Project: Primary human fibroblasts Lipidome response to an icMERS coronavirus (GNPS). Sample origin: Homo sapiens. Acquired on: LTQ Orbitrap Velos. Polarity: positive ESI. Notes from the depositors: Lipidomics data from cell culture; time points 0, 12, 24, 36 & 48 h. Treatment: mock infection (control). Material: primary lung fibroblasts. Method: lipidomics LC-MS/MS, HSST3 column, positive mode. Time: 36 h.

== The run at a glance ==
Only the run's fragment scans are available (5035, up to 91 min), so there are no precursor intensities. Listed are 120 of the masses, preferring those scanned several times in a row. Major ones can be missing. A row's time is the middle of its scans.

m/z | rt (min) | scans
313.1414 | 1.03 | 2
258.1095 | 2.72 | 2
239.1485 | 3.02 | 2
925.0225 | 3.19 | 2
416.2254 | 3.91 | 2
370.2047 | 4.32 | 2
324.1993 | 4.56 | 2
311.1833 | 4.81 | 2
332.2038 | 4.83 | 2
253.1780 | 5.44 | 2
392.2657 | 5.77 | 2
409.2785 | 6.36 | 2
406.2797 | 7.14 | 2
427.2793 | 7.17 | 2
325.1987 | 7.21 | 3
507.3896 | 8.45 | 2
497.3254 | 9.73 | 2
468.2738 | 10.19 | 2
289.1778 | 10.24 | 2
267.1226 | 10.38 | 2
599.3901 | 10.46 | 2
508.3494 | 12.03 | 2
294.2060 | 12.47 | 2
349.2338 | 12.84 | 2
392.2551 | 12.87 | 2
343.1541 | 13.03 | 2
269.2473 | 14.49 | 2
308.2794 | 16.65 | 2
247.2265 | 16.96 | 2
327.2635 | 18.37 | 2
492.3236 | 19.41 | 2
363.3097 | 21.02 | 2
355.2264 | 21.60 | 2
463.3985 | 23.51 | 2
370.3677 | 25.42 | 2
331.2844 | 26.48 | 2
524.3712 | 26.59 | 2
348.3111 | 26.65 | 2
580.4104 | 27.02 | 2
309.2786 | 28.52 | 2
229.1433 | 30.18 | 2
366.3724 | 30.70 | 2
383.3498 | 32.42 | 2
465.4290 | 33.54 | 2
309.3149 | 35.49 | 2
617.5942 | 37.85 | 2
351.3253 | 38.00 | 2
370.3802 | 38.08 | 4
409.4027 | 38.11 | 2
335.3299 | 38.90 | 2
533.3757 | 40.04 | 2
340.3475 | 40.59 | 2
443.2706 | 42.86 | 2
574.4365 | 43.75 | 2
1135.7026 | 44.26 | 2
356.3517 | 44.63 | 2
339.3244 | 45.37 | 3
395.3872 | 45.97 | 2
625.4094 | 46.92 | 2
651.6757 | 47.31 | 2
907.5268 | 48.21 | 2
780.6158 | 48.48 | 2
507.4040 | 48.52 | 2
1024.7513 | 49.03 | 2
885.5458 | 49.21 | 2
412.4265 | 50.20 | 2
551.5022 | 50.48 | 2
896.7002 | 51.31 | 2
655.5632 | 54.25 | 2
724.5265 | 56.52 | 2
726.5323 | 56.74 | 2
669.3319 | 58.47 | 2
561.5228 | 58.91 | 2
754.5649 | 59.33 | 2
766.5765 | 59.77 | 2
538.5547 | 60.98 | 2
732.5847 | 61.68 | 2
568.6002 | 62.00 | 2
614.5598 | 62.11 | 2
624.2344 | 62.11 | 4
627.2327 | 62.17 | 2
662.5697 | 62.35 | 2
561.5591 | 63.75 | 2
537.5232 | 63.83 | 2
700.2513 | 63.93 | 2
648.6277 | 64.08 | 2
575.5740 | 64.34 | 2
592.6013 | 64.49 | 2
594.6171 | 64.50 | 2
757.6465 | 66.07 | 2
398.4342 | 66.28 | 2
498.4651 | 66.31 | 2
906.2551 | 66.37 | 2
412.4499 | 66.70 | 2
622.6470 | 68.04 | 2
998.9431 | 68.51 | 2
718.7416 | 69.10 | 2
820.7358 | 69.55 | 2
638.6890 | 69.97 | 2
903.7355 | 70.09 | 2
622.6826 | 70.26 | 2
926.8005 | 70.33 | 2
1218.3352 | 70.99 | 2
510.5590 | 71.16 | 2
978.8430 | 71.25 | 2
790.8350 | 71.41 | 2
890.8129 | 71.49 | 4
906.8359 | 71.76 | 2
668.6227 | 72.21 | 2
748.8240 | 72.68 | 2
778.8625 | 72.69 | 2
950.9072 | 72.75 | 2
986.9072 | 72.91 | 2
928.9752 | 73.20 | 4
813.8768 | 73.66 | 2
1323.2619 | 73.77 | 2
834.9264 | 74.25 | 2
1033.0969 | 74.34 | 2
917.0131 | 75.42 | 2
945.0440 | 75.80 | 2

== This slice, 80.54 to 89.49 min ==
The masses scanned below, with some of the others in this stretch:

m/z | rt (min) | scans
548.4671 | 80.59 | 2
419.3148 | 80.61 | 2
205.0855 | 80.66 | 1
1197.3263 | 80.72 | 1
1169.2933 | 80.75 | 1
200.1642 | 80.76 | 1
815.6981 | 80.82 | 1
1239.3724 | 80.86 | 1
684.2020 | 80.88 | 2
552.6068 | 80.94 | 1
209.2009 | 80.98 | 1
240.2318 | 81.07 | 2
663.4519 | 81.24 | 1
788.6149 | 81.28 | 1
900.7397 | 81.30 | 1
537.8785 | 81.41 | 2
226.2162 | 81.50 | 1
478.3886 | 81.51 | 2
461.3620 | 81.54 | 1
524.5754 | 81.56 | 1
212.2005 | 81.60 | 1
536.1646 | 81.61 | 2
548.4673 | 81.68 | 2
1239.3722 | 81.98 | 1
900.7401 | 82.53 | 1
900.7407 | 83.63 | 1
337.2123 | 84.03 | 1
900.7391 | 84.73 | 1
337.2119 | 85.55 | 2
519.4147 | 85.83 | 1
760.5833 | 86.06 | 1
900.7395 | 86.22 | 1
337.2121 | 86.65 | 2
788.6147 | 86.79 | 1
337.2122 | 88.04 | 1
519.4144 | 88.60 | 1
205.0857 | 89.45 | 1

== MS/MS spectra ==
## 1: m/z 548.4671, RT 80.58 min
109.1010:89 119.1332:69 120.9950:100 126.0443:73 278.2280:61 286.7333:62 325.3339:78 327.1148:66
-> Best ion formula, uncertain: C34H62NO4+.

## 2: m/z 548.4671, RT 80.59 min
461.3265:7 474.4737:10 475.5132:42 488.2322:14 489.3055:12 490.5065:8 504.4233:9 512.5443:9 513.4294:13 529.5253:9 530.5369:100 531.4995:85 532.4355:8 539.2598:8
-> Best ion formula, uncertain: C34H62NO4+. This scan alone may not settle the call.

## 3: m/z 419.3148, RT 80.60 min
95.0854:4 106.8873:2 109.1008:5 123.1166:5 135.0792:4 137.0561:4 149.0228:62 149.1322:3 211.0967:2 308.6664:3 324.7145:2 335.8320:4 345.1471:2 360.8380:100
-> Ion C26H43O4+, likely [M+H]+ of C26H42O4; structure open. Some main peaks are unassigned, so the spectrum may be mixed.

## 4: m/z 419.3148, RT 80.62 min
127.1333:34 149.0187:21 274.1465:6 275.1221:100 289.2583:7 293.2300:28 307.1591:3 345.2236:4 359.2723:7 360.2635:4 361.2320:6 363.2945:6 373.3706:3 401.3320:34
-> Best ion formula, uncertain: C26H43O4+. This scan alone may not settle the call. Some main peaks are unassigned, so the spectrum may be mixed.

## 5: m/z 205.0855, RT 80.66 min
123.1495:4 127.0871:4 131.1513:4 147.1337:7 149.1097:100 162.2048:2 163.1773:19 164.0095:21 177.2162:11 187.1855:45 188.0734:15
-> Best ion formula, uncertain: C12H13O3+. This scan alone may not settle the call. Some main peaks are unassigned, so the spectrum may be mixed.

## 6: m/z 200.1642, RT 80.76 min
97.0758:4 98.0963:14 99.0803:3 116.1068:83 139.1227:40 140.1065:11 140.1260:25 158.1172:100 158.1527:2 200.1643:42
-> Ion C11H22NO2+, likely [M+H]+ of C11H21NO2; structure open.
Peak formulas, by exact mass: 98.0963: C6H12N+; 116.1068: C6H14NO+ (C5H8O lost); 140.1065: C8H14NO+ (C3H8O lost); 158.1172: C8H16NO2+ (C3H6 lost); 200.1643: C11H22NO2+ (precursor)

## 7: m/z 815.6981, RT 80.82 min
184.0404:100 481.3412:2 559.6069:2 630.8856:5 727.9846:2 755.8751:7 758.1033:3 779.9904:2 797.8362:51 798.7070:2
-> A weak lead: SM 42:1;O2, C47H95N2O6P, [M+H]+. This scan alone may not settle the call.

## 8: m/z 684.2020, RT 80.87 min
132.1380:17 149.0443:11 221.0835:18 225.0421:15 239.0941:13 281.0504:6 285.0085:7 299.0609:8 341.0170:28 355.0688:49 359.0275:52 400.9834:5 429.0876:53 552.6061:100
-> Likely siloxane background ion.

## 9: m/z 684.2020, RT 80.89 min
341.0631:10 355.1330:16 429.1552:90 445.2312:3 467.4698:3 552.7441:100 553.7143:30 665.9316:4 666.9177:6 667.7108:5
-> Likely siloxane background ion. This scan alone may not settle the call.

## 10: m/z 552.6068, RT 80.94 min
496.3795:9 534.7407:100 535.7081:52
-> Best ion formula, uncertain: C37H78NO+.

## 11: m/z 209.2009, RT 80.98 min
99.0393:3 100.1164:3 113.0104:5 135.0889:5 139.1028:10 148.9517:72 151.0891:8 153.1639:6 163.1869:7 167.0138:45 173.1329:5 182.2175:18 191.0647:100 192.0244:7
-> Composition C13H25N2+; not identified further. This scan alone may not settle the call. Some main peaks are unassigned, so the spectrum may be mixed.

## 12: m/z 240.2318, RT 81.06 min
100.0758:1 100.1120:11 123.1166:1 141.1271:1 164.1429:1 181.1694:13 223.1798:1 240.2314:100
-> Best ion formula, uncertain: C15H30NO+.

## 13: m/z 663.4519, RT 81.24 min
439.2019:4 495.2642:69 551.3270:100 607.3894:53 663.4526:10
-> Likely Tris(2,4-di-tert-butylphenyl)phosphate, CC(C)(C)c1ccc(OP(=O)(Oc2ccc(C(C)(C)C)cc2C(C)(C)C)Oc2ccc(C(C)(C)C)cc2C(C)(C)C)c(C(C)(C)C)c1 or a close isomer (C42H63O4P, [M+H]+). Class: Organic phosphoric acids and derivatives.
Peak formulas, by exact mass: 439.2019: C26H32O4P+; 495.2642: C30H40O4P+; 551.3270: C34H48O4P+; 607.3894: C38H56O4P+ (C4H8 lost); 663.4526: C42H64O4P+ (precursor)
Candidates for C42H63O4P [M+H]+, with the chance of each: Tris(2,4-di-tert-butylphenyl)phosphate, CC(C)(C)c1ccc(OP(=O)(Oc2ccc(C(C)(C)C)cc2C(C)(C)C)Oc2ccc(C(C)(C)C)cc2C(C)(C)C)c(C(C)(C)C)c1: 0.49; tris(3,5-ditert-butylphenyl) phosphate, CC(C)(C)c1cc(OP(=O)(Oc2cc(C(C)(C)C)cc(C(C)(C)C)c2)Oc2cc(C(C)(C)C)cc(C(C)(C)C)c2)cc(C(C)(C)C)c1: 0.04; not listed: 0.47

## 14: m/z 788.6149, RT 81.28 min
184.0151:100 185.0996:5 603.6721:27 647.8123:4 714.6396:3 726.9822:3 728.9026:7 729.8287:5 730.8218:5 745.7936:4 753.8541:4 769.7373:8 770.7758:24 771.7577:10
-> Best ion formula, uncertain: C44H87NO8P+. Class: Glycerophospholipids.
Peak formulas, by exact mass: 184.0151: C7H7NO3P+

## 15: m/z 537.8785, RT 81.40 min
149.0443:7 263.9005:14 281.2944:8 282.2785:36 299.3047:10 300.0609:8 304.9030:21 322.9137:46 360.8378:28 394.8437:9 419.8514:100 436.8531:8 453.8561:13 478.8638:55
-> Likely inorganic or metal-containing ion.

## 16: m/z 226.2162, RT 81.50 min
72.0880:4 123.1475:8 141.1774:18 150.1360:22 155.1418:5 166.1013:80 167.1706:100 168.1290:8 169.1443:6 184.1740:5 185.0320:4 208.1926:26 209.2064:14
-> Best ion formula, uncertain: C14H28NO+. This scan alone may not settle the call. Some main peaks are unassigned, so the spectrum may be mixed.

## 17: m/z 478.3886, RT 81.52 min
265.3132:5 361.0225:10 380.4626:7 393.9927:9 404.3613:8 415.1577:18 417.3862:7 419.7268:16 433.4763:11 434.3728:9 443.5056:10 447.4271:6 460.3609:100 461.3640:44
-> Best ion formula, uncertain: C29H52NO4+.

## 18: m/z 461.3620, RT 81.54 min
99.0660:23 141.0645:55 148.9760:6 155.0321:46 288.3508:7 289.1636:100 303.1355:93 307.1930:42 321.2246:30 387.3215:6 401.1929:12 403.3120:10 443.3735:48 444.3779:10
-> Best ion formula, uncertain: C29H49O4+. This scan alone may not settle the call. Some main peaks are unassigned, so the spectrum may be mixed.

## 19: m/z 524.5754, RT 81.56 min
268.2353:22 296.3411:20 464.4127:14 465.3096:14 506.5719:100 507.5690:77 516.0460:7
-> Best ion formula, uncertain: C35H74NO+.

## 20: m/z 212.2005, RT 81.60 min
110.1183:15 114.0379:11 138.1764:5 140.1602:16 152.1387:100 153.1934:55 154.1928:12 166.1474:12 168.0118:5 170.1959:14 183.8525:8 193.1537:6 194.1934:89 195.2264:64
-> Best ion formula, uncertain: C13H26NO+. Some main peaks are unassigned, so the spectrum may be mixed.

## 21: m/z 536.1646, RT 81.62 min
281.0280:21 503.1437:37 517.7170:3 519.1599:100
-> Likely siloxane background ion. This scan alone may not settle the call.

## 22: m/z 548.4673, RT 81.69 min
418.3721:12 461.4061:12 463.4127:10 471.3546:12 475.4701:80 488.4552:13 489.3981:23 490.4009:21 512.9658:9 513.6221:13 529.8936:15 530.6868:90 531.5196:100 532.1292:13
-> Best ion formula, uncertain: C34H62NO4+. This scan alone may not settle the call.

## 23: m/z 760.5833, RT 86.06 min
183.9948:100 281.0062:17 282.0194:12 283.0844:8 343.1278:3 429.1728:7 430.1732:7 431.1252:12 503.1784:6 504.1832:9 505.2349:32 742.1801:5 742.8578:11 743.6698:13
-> Composition C42H83NO8P+; not identified further. Class: Glycerophospholipids.

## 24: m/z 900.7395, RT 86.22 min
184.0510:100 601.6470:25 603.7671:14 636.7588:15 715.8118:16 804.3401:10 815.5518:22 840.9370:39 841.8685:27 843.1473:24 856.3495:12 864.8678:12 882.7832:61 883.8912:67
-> A weak lead: PC 44:1, C52H103NO8P, [M]+.

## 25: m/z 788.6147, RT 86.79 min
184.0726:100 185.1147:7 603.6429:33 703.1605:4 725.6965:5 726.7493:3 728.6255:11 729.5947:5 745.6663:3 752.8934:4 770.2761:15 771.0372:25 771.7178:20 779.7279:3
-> Level 3: PC 36:1 | C44H86NO8P | [M+H]+.
Peak formulas, by exact mass: 184.0726: C5H15NO4P+; 603.6429: C42H83O+

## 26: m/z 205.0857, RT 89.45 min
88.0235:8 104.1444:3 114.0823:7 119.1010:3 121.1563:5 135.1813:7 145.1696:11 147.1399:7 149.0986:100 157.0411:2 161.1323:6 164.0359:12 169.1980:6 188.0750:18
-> No confident match or formula.

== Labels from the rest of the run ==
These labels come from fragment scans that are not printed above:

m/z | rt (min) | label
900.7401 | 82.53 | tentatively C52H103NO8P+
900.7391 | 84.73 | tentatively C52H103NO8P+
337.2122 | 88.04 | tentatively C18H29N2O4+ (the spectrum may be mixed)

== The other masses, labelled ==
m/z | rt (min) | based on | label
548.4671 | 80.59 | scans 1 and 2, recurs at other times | tentatively C34H62NO4+ (perhaps background, or a peak's tail)
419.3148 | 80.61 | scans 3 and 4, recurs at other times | probably C26H42O4 [M+H]+ (the spectrum may be mixed) (perhaps background, or a peak's tail)
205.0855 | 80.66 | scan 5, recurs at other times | tentatively C12H13O3+ (the spectrum may be mixed) (perhaps background, or a peak's tail)
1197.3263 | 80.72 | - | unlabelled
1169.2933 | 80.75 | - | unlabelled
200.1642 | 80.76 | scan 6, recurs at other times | probably C11H21NO2 [M+H]+ (perhaps background, or a peak's tail)
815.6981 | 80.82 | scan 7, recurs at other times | tentatively SM 42:1;O2, C47H95N2O6P [M+H]+ (perhaps background, or a peak's tail)
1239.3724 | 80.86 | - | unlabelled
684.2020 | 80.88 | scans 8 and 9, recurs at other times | probably a siloxane background ion (perhaps background, or a peak's tail)
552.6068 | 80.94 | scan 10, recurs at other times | tentatively C37H78NO+ (perhaps background, or a peak's tail)
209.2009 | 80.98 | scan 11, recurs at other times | probably C13H25N2+ (the spectrum may be mixed) (perhaps background, or a peak's tail)
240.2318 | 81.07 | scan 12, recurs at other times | tentatively C15H30NO+ (perhaps background, or a peak's tail)
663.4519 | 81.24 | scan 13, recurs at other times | likely Tris(2,4-di-tert-butylphenyl)phosphate or an isomer, C42H63O4P [M+H]+, usually a lab contaminant (perhaps background, or a peak's tail)
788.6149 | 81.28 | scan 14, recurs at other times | tentatively C44H87NO8P+ (perhaps background, or a peak's tail)
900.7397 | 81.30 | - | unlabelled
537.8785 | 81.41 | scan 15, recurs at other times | probably an inorganic or metal-containing ion (perhaps background, or a peak's tail)
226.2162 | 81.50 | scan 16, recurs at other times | tentatively C14H28NO+ (the spectrum may be mixed) (perhaps background, or a peak's tail)
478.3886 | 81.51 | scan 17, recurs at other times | tentatively C29H52NO4+ (perhaps background, or a peak's tail)
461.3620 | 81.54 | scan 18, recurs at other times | tentatively C29H49O4+ (the spectrum may be mixed) (perhaps background, or a peak's tail)
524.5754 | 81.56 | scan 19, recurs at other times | tentatively C35H74NO+ (perhaps background, or a peak's tail)
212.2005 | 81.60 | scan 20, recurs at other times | tentatively C13H26NO+ (the spectrum may be mixed) (perhaps background, or a peak's tail)
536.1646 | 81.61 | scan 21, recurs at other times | probably a siloxane background ion (perhaps background, or a peak's tail)
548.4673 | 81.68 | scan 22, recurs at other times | tentatively C34H62NO4+ (perhaps background, or a peak's tail)
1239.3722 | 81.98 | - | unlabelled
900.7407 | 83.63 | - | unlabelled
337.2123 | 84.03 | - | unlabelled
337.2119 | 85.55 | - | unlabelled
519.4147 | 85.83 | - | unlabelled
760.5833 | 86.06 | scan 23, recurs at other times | C42H83NO8P+ (perhaps background, or a peak's tail)
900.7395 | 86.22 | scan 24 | tentatively PC 44:1, C52H103NO8P [M]+
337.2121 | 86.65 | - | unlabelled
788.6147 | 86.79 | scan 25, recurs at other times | PC 36:1, C44H86NO8P [M+H]+ (perhaps background, or a peak's tail)
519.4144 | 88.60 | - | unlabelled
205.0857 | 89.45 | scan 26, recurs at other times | unlabelled (perhaps background, or a peak's tail)